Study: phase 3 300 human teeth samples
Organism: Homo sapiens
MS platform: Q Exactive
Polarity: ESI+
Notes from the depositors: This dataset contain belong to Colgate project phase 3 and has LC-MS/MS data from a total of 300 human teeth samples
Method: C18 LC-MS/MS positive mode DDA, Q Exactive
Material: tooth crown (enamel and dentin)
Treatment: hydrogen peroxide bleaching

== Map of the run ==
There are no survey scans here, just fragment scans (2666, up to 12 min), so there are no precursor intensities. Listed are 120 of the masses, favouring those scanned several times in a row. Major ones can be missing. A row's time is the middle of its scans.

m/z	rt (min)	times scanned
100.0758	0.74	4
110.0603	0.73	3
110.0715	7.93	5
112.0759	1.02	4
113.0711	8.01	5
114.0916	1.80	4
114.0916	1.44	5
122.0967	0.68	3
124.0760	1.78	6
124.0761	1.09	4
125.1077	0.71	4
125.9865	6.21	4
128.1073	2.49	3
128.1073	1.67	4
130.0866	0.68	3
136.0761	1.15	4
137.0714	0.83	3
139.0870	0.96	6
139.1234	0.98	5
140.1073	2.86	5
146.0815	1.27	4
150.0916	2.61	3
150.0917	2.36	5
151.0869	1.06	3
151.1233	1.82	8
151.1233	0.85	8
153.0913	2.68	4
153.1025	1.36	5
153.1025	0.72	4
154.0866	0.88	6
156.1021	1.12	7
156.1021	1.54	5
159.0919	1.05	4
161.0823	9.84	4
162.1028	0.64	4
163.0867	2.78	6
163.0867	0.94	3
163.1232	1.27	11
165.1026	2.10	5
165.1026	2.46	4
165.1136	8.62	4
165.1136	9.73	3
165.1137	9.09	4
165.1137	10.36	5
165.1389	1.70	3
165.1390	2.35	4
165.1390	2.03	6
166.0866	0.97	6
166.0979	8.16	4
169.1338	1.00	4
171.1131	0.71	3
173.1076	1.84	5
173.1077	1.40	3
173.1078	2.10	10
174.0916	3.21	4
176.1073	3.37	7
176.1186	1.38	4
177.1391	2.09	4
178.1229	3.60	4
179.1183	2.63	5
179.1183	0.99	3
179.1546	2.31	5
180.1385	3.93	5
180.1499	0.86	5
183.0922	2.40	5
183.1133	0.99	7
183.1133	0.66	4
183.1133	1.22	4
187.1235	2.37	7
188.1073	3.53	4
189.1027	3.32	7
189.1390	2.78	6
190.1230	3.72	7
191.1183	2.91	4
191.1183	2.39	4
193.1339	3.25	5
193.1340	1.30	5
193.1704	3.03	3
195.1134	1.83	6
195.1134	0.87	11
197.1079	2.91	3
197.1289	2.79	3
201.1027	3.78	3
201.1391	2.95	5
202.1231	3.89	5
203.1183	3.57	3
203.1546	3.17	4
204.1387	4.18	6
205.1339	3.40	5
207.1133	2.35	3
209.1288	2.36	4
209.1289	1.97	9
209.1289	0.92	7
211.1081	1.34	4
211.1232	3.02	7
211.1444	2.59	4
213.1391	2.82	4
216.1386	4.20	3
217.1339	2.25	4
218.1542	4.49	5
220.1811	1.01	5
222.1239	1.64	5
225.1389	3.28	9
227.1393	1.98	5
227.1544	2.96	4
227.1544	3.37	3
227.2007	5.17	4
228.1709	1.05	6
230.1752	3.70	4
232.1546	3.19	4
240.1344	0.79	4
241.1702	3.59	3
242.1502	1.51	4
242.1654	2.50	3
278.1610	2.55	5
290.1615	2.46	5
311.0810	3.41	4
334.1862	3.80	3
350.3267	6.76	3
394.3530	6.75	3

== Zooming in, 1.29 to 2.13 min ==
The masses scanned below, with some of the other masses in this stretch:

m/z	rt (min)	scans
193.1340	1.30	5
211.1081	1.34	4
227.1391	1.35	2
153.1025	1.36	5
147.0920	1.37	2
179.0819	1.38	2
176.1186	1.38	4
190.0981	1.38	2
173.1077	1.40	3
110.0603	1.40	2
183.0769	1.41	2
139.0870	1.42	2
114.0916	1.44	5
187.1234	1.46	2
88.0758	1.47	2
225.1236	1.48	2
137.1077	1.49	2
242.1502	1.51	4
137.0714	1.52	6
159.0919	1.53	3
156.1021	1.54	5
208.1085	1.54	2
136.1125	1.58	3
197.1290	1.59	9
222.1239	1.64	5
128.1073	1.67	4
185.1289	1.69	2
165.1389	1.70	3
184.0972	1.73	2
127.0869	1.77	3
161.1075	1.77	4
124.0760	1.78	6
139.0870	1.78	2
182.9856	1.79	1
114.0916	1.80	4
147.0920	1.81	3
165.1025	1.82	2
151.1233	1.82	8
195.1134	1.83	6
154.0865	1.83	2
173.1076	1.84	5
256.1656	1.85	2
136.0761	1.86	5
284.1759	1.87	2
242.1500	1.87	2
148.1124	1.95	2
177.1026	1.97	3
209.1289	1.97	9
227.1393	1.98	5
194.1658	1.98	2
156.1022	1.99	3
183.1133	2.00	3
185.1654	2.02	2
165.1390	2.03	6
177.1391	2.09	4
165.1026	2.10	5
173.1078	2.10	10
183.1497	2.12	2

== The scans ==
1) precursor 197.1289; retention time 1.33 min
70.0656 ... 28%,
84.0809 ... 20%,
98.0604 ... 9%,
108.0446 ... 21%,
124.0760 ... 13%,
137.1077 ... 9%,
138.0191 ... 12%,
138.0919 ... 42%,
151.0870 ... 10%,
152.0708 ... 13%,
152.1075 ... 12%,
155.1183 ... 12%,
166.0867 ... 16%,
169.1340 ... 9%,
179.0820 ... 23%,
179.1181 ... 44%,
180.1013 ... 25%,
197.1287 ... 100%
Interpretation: The ion is C10H17N2O2+. May be an in-source fragment. Estimated probability 0.99.
Annotated peaks:
70.0656 C4H8N+ loss of C6H9NO2
84.0809 C5H10N+ loss of C5H7NO2
98.0604 C5H8NO+ loss of C5H9NO
108.0446 C6H6NO+ loss of C4H11NO
124.0760 C7H10NO+ loss of C3H7NO
137.1077 C8H13N2+ loss of C2H4O2
138.0919 C8H12NO+ loss of C2H5NO
151.0870 C8H11N2O+ loss of C2H6O
152.0708 C8H10NO2+ loss of C2H7N
152.1075 C9H14NO+ loss of CH3NO
155.1183 C8H15N2O+ loss of C2H2O
166.0867 C9H12NO2+ loss of CH5N
169.1340 C9H17N2O+ loss of CO
179.1181 C10H15N2O+ loss of H2O
180.1013 C10H14NO2+ loss of NH3
197.1287 C10H17N2O2+ (precursor)

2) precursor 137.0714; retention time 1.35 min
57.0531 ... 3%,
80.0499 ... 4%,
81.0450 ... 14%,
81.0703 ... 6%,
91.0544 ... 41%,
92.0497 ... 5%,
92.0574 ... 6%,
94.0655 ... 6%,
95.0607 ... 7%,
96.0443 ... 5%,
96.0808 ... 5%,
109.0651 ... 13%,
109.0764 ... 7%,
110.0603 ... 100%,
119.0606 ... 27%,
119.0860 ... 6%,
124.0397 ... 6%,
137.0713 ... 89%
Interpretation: The ion is C7H9N2O+. Estimated probability 1.00.
Annotated peaks:
81.0450 C4H5N2+ loss of C3H4O
81.0703 C6H9+ loss of CN2O
92.0497 C6H6N+ loss of CH3NO
94.0655 C6H8N+ loss of HNCO
95.0607 C5H7N2+ loss of C2H2O
96.0443 C5H6NO+ loss of C2H3N
109.0764 C6H9N2+ loss of CO
110.0603 C6H8NO+ loss of HCN
119.0606 C7H7N2+ loss of H2O
137.0713 C7H9N2O+ (precursor)

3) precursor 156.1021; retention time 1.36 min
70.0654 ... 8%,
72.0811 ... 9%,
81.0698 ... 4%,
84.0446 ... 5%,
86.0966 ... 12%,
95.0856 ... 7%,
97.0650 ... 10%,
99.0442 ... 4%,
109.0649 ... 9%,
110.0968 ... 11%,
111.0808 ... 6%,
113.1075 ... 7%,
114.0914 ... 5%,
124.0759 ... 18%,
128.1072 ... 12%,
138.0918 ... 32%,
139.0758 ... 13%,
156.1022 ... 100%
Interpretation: The ion is C8H14NO2+. Estimated probability 1.00.
Annotated peaks:
70.0654 C4H8N+ loss of C4H6O2
72.0811 C4H10N+ loss of C4H4O2
81.0698 C6H9+ loss of C2H5NO2
84.0446 C4H6NO+ loss of C4H8O
86.0966 C5H12N+ loss of C3H2O2
95.0856 C7H11+ loss of CH3NO2
97.0650 C6H9O+ loss of C2H5NO
99.0442 C5H7O2+ loss of C3H7N
109.0649 C7H9O+ loss of CH5NO
110.0968 C7H12N+ loss of CH2O2
111.0808 C7H11O+ loss of CH3NO
114.0914 C6H12NO+ loss of C2H2O
124.0759 C7H10NO+ loss of CH4O
128.1072 C7H14NO+ loss of CO
138.0918 C8H12NO+ loss of H2O
139.0758 C8H11O2+ loss of NH3
156.1022 C8H14NO2+ (precursor)

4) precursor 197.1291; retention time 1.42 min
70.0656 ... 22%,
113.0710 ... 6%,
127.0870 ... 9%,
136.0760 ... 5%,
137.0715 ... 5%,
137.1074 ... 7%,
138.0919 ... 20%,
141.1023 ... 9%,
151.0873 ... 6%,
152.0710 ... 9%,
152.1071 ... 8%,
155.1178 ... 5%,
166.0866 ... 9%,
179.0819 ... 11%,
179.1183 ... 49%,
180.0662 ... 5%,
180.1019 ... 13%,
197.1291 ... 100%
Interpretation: The ion is C10H17N2O2+. Estimated probability 0.99.
Annotated peaks:
70.0656 C4H8N+ loss of C6H9NO2
113.0710 C5H9N2O+ loss of C5H8O
127.0870 C6H11N2O+ loss of C4H6O
136.0760 C8H10NO+ loss of C2H7NO
137.0715 C7H9N2O+ loss of C3H8O
137.1074 C8H13N2+ loss of C2H4O2
138.0919 C8H12NO+ loss of C2H5NO
141.1023 C7H13N2O+ loss of C3H4O
151.0873 C8H11N2O+ loss of C2H6O
152.0710 C8H10NO2+ loss of C2H7N
152.1071 C9H14NO+ loss of CH3NO
155.1178 C8H15N2O+ loss of C2H2O
166.0866 C9H12NO2+ loss of CH5N
179.1183 C10H15N2O+ loss of H2O
180.1019 C10H14NO2+ loss of NH3
197.1291 C10H17N2O2+ (precursor)

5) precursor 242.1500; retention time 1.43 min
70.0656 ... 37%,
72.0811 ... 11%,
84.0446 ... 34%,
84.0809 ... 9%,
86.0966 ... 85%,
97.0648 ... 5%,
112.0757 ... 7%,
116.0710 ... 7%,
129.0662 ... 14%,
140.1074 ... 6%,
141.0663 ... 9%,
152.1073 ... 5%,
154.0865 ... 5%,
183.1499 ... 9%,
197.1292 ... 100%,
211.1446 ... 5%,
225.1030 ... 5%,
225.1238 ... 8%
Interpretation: Likely formula C11H19N3O3 ([M+H]+, ion C11H20N3O3+). Estimated probability 0.71.
Annotated peaks:
70.0656 C4H8N+ loss of C7H12N2O3
72.0811 C4H10N+ loss of C7H10N2O3
84.0446 C4H6NO+ loss of C7H14N2O2
84.0809 C5H10N+ loss of C6H10N2O3
86.0966 C5H12N+ loss of C6H8N2O3
97.0648 C6H9O+ loss of C5H11N3O2
112.0757 C6H10NO+ loss of C5H10N2O2
116.0710 C5H10NO2+ loss of C6H10N2O
129.0662 C5H9N2O2+ loss of C6H11NO
140.1074 C8H14NO+ loss of C3H6N2O2
141.0663 C6H9N2O2+ loss of C5H11NO
152.1073 C9H14NO+ loss of C2H6N2O2
154.0865 C8H12NO2+ loss of C3H8N2O
183.1499 C10H19N2O+ loss of CHNO2
197.1292 C10H17N2O2+ loss of CH3NO
225.1238 C11H17N2O3+ loss of NH3
Possible structures for C11H19N3O3 [M+H]+ (probability):
CC(C)CC1NC(=O)C(CCC(N)=O)NC1=O: 50%
CC(C)CC(NC(=O)C1CCC(=O)N1)C(N)=O: 14%
none of these: 36%

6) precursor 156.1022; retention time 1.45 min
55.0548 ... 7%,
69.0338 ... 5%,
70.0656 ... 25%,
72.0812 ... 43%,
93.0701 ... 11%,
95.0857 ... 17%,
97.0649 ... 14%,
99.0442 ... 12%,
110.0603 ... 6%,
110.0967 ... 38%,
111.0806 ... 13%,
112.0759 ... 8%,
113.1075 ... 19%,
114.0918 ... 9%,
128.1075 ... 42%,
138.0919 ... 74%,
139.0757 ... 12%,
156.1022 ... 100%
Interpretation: The ion is C8H14NO2+. Estimated probability 1.00.
Annotated peaks:
55.0548 C4H7+ loss of C4H7NO2
69.0338 C4H5O+ loss of C4H9NO
70.0656 C4H8N+ loss of C4H6O2
72.0812 C4H10N+ loss of C4H4O2
93.0701 C7H9+ loss of CH5NO2
95.0857 C7H11+ loss of CH3NO2
97.0649 C6H9O+ loss of C2H5NO
99.0442 C5H7O2+ loss of C3H7N
110.0603 C6H8NO+ loss of C2H6O
110.0967 C7H12N+ loss of CH2O2
111.0806 C7H11O+ loss of CH3NO
112.0759 C6H10NO+ loss of C2H4O
114.0918 C6H12NO+ loss of C2H2O
128.1075 C7H14NO+ loss of CO
138.0919 C8H12NO+ loss of H2O
139.0757 C8H11O2+ loss of NH3
156.1022 C8H14NO2+ (precursor)

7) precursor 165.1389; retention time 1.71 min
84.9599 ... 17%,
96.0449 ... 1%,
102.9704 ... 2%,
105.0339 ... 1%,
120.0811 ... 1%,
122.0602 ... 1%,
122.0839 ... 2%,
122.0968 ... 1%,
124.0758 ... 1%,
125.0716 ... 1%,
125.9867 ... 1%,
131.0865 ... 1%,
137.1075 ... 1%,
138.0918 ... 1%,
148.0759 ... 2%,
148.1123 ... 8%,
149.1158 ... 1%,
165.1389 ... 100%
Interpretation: The ion is C10H17N2+.

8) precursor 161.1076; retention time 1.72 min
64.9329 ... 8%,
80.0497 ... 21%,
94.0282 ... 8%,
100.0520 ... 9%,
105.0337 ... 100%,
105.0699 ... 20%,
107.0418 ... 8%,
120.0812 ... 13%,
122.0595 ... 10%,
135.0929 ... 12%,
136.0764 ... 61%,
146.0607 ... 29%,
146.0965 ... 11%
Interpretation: Tentative composition C10H13N2+. Much of the strong signal is not assigned to this ion.

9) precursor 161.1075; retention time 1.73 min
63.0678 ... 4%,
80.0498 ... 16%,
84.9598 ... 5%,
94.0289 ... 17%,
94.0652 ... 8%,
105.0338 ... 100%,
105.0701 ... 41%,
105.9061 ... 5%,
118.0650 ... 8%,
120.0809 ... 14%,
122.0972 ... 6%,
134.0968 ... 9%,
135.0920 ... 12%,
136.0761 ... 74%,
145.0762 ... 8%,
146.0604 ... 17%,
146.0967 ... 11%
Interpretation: Tentative composition C10H13N2+. Much of the strong signal is not assigned to this ion.

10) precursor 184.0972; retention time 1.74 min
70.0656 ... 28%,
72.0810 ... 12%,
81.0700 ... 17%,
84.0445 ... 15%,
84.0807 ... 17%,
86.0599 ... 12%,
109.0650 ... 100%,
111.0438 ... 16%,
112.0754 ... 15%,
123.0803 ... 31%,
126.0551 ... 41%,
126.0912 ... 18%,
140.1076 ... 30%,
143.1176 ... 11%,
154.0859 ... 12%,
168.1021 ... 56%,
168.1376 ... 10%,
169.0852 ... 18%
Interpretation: Likely formula C9H13NO3 ([M+H]+, ion C9H14NO3+). Estimated probability 0.84.
Annotated peaks:
70.0656 C4H8N+ loss of C5H6O3
72.0810 C4H10N+ loss of C5H4O3
81.0700 C6H9+ loss of C3H5NO3
84.0445 C4H6NO+ loss of C5H8O2
84.0807 C5H10N+ loss of C4H4O3
86.0599 C4H8NO+ loss of C5H6O2
109.0650 C7H9O+ loss of C2H5NO2
111.0438 C6H7O2+ loss of C3H7NO
112.0754 C6H10NO+ loss of C3H4O2
123.0803 C8H11O+ loss of CH3NO2
126.0551 C6H8NO2+ loss of C3H6O
126.0912 C7H12NO+ loss of C2H2O2
140.1076 C8H14NO+ loss of CO2
154.0859 C8H12NO2+ loss of CH2O

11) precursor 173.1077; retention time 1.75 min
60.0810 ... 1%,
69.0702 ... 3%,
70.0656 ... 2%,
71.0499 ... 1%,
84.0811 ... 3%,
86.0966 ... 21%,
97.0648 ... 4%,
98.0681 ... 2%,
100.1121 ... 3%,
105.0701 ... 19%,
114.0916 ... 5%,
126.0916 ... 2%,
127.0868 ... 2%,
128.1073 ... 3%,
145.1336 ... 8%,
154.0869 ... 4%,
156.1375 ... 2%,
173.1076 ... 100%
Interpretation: Tentative composition C11H13N2+.

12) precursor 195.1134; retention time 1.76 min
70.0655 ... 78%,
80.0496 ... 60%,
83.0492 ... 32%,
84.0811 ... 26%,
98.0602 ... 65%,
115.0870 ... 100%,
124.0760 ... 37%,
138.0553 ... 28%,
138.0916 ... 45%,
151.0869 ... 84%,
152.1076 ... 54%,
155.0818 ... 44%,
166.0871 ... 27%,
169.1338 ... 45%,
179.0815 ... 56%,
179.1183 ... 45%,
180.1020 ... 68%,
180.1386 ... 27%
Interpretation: Tentative composition C10H15N2O2+. Estimated probability 0.54.
Annotated peaks:
70.0655 C4H8N+ loss of C6H7NO2
80.0496 C5H6N+ loss of C5H9NO2
83.0492 C5H7O+ loss of C5H8N2O
84.0811 C5H10N+ loss of C5H5NO2
98.0602 C5H8NO+ loss of C5H7NO
115.0870 C5H11N2O+ loss of C5H4O
124.0760 C7H10NO+ loss of C3H5NO
138.0553 C7H8NO2+ loss of C3H7N
138.0916 C8H12NO+ loss of C2H3NO
151.0869 C8H11N2O+ loss of C2H4O
152.1076 C9H14NO+ loss of HNCO
155.0818 C7H11N2O2+ loss of C3H4
166.0871 C9H12NO2+ loss of CH3N
179.0815 C9H11N2O2+ loss of CH4

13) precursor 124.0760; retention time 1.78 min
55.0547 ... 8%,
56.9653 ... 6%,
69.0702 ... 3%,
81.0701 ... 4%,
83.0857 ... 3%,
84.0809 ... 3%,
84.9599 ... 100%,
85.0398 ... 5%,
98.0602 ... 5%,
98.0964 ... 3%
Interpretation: Tentative composition C7H10NO+. A better scan would help confirm this. Much of the strong signal is not assigned to this ion.

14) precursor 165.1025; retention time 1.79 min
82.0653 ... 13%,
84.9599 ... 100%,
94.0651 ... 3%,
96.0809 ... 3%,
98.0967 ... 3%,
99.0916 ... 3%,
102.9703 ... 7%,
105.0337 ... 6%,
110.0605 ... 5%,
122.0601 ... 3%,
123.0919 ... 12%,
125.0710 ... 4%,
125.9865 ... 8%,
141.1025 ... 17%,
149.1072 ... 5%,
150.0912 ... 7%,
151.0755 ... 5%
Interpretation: Tentative composition C9H13N2O+. This ion alone may not settle the call. Much of the strong signal is not assigned to this ion.

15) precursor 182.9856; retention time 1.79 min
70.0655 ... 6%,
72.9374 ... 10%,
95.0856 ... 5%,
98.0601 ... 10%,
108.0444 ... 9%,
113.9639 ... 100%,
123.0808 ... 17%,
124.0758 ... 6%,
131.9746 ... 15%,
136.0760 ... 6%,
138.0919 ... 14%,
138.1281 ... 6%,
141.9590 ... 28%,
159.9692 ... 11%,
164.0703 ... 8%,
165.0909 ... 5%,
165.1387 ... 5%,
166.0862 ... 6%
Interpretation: Reads as iron adduct ion (FeC5H7N2O2+). Estimated probability 0.70.

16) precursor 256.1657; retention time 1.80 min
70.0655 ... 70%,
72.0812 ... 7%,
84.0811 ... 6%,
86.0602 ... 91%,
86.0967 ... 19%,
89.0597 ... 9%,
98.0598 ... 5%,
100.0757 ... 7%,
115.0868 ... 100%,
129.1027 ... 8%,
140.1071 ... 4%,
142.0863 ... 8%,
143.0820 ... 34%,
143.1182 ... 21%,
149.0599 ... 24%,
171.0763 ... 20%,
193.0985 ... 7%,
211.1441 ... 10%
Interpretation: Tentative composition C12H22N3O3+. Estimated probability 0.82.
Annotated peaks:
70.0655 C4H8N+ loss of C8H14N2O3
72.0812 C4H10N+ loss of C8H12N2O3
84.0811 C5H10N+ loss of C7H12N2O3
86.0602 C4H8NO+ loss of C8H14N2O2
86.0967 C5H12N+ loss of C7H10N2O3
98.0598 C5H8NO+ loss of C7H14N2O2
100.0757 C5H10NO+ loss of C7H12N2O2
115.0868 C5H11N2O+ loss of C7H11NO2
129.1027 C6H13N2O+ loss of C6H9NO2
140.1071 C8H14NO+ loss of C4H8N2O2
142.0863 C7H12NO2+ loss of C5H10N2O
143.0820 C6H11N2O2+ loss of C6H11NO
143.1182 C7H15N2O+ loss of C5H7NO2
149.0599 C9H9O2+
171.0763 C7H11N2O3+ loss of C5H11N
193.0985 C10H13N2O2+
211.1441 C11H19N2O2+ loss of CH3NO

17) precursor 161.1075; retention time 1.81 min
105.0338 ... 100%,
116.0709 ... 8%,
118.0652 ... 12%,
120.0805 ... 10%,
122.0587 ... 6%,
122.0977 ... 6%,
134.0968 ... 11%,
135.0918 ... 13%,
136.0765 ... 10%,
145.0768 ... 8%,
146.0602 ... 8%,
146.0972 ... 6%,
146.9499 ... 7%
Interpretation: Tentative composition C10H13N2+. Much of the strong signal is not assigned to this ion.

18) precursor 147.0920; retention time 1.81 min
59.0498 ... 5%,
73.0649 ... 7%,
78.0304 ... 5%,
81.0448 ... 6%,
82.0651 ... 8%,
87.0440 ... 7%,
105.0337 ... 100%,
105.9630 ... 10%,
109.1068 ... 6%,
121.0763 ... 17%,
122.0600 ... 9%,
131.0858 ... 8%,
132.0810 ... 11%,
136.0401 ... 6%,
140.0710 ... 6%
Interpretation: The ion is C9H11N2+. A better scan would help confirm this. Much of the strong signal is not assigned to this ion.

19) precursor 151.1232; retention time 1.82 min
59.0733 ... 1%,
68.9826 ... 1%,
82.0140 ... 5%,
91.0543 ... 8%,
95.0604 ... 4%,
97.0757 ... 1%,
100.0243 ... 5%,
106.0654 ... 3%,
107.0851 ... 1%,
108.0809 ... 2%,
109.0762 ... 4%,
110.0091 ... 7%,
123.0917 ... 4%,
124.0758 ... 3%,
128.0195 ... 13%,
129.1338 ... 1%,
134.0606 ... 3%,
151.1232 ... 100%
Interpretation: Tentative composition C9H15N2+. A better scan would help confirm this.

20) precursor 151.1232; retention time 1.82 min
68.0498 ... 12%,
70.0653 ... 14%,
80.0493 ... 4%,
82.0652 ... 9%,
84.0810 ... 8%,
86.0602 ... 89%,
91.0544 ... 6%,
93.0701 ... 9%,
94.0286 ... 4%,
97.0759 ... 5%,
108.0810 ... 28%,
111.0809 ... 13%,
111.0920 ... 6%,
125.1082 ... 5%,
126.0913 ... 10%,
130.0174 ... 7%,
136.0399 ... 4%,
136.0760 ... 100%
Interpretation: Tentative composition C9H15N2+. Much of the strong signal is not assigned to this ion.

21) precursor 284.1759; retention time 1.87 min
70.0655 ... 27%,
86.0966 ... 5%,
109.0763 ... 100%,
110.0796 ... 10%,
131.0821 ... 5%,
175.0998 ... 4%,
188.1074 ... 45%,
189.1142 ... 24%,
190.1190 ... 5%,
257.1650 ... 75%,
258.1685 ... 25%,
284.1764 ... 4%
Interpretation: The ion is C17H22N3O+. Estimated probability 0.96.
Annotated peaks:
70.0655 C4H8N+
86.0966 C5H12N+ loss of C12H10N2O
109.0763 C6H9N2+ loss of C11H13NO
188.1074 C12H14NO+ loss of C5H8N2
257.1650 C16H21N2O+ loss of HCN
284.1764 C17H22N3O+ (precursor)

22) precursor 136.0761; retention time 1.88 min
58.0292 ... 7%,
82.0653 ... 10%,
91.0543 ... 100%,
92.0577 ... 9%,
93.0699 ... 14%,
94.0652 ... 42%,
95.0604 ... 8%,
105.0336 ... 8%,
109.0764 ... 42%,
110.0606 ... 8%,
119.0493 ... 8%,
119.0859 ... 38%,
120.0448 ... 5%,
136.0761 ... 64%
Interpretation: The ion is C8H10NO+. Estimated probability 1.00.
Annotated peaks:
58.0292 C2H4NO+ loss of C6H6
82.0653 C5H8N+ loss of C3H2O
91.0543 C7H7+ loss of CH3NO
93.0699 C7H9+ loss of HNCO
94.0652 C6H8N+ loss of C2H2O
105.0336 C7H5O+ loss of CH5N
110.0606 C6H8NO+ loss of C2H2
119.0493 C8H7O+ loss of NH3
120.0448 C7H6NO+ loss of CH4
136.0761 C8H10NO+ (precursor)

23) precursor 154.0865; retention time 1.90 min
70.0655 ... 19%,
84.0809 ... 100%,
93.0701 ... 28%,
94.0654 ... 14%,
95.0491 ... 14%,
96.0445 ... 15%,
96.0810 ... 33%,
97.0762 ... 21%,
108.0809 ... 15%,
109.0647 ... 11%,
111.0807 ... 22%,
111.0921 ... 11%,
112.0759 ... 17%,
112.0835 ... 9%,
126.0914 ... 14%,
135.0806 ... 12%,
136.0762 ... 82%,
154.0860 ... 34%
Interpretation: The ion is C8H12NO2+. Estimated probability 1.00.
Annotated peaks:
70.0655 C4H8N+ loss of C4H4O2
84.0809 C5H10N+ loss of C3H2O2
93.0701 C7H9+ loss of CH3NO2
94.0654 C6H8N+ loss of C2H4O2
95.0491 C6H7O+ loss of C2H5NO
96.0445 C5H6NO+ loss of C3H6O
96.0810 C6H10N+ loss of C2H2O2
108.0809 C7H10N+ loss of CH2O2
109.0647 C7H9O+ loss of CH3NO
111.0807 C7H11O+ loss of HNCO
112.0759 C6H10NO+ loss of C2H2O
126.0914 C7H12NO+ loss of CO
136.0762 C8H10NO+ loss of H2O
154.0860 C8H12NO2+ (precursor)

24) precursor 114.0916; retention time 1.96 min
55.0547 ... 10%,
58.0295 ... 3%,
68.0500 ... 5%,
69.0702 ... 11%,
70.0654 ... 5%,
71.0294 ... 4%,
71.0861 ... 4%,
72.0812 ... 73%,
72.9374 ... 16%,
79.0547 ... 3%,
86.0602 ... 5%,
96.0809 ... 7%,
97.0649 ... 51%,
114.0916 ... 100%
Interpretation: The ion is C6H12NO+. Estimated probability 1.00.
Annotated peaks:
55.0547 C4H7+ loss of C2H5NO
68.0500 C4H6N+ loss of C2H6O
69.0702 C5H9+ loss of CH3NO
70.0654 C4H8N+ loss of C2H4O
71.0861 C5H11+ loss of HNCO
72.0812 C4H10N+ loss of C2H2O
79.0547 C6H7+ loss of H2O + NH3
86.0602 C4H8NO+ loss of C2H4
96.0809 C6H10N+ loss of H2O
97.0649 C6H9O+ loss of NH3
114.0916 C6H12NO+ (precursor)

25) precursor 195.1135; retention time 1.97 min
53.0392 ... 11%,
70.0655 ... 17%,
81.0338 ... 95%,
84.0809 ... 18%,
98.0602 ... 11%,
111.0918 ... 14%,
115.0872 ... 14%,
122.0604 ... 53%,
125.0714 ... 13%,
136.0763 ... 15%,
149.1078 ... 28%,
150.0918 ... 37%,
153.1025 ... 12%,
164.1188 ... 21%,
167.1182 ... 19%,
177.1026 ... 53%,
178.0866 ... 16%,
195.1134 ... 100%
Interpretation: Likely formula C10H14N2O2 ([M+H]+, ion C10H15N2O2+). Estimated probability 0.85.
Annotated peaks:
53.0392 C4H5+ loss of C6H10N2O2
70.0655 C4H8N+ loss of C6H7NO2
81.0338 C5H5O+ loss of C5H10N2O
84.0809 C5H10N+ loss of C5H5NO2
98.0602 C5H8NO+ loss of C5H7NO
111.0918 C6H11N2+ loss of C4H4O2
115.0872 C5H11N2O+ loss of C5H4O
122.0604 C7H8NO+ loss of C3H7NO
125.0714 C6H9N2O+ loss of C4H6O
136.0763 C8H10NO+ loss of C2H5NO
149.1078 C9H13N2+ loss of CH2O2
150.0918 C9H12NO+ loss of CH3NO
153.1025 C8H13N2O+ loss of C2H2O
167.1182 C9H15N2O+ loss of CO
177.1026 C10H13N2O+ loss of H2O
178.0866 C10H12NO2+ loss of NH3
195.1134 C10H15N2O2+ (precursor)

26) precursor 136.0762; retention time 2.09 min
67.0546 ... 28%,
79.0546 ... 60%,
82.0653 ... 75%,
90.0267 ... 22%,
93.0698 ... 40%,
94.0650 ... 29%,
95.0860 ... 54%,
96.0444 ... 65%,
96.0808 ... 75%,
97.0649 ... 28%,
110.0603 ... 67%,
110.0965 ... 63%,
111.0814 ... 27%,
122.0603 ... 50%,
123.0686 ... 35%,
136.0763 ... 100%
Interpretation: The ion is C8H10NO+. Estimated probability 0.95.
Annotated peaks:
67.0546 C5H7+ loss of C3H3NO
79.0546 C6H7+ loss of C2H3NO
82.0653 C5H8N+ loss of C3H2O
93.0698 C7H9+ loss of HNCO
94.0650 C6H8N+ loss of C2H2O
96.0444 C5H6NO+ loss of C3H4
97.0649 C6H9O+ loss of C2HN
110.0603 C6H8NO+ loss of C2H2
122.0603 C7H8NO+ loss of CH2
123.0686 C7H9NO+•
136.0763 C8H10NO+ (precursor)

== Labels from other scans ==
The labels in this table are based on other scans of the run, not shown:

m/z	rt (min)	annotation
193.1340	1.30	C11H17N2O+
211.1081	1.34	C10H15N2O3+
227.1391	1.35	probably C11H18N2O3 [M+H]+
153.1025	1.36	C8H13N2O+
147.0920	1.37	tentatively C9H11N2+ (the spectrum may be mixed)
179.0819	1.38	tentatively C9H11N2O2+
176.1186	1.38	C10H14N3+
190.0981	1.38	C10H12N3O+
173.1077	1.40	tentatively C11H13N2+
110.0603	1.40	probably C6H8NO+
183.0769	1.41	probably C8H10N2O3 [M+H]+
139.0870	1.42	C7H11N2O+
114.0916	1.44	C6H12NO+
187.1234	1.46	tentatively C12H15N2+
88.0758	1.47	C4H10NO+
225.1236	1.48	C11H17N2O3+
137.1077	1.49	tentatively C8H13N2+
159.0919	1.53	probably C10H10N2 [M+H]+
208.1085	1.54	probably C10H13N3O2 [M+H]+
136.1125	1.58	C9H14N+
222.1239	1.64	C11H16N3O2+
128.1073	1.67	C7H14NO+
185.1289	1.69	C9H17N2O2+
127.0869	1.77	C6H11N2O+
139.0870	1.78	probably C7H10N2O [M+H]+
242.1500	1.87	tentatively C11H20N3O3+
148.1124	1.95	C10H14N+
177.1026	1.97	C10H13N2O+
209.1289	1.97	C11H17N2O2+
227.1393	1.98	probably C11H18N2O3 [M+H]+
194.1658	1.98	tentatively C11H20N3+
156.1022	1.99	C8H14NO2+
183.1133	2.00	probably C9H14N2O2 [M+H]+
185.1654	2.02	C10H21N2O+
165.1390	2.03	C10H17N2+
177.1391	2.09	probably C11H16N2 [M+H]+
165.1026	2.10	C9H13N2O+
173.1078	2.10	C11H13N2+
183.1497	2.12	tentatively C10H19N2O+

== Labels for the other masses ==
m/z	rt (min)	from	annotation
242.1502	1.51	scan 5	probably C11H19N3O3 [M+H]+
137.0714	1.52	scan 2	C7H9N2O+
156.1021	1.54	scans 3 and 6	C8H14NO2+
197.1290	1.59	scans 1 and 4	C10H17N2O2+
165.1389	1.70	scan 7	probably C10H17N2+
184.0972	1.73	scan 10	probably C9H13NO3 [M+H]+
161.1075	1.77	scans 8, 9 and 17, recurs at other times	tentatively C10H13N2+ (the spectrum may be mixed) (perhaps background, or a peak's tail)
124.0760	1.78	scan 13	tentatively C7H10NO+ (the spectrum may be mixed)
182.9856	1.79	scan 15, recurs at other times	probably an iron adduct ion (perhaps background, or a peak's tail)
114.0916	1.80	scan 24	C6H12NO+
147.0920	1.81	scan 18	probably C9H11N2+ (the spectrum may be mixed)
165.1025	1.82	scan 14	tentatively C9H13N2O+ (the spectrum may be mixed)
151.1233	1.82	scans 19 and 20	tentatively C9H15N2+
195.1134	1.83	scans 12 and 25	probably C10H14N2O2 [M+H]+
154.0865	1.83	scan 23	C8H12NO2+
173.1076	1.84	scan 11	tentatively C11H13N2+
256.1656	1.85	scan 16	tentatively C12H22N3O3+
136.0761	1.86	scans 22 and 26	C8H10NO+
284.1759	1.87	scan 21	C17H22N3O+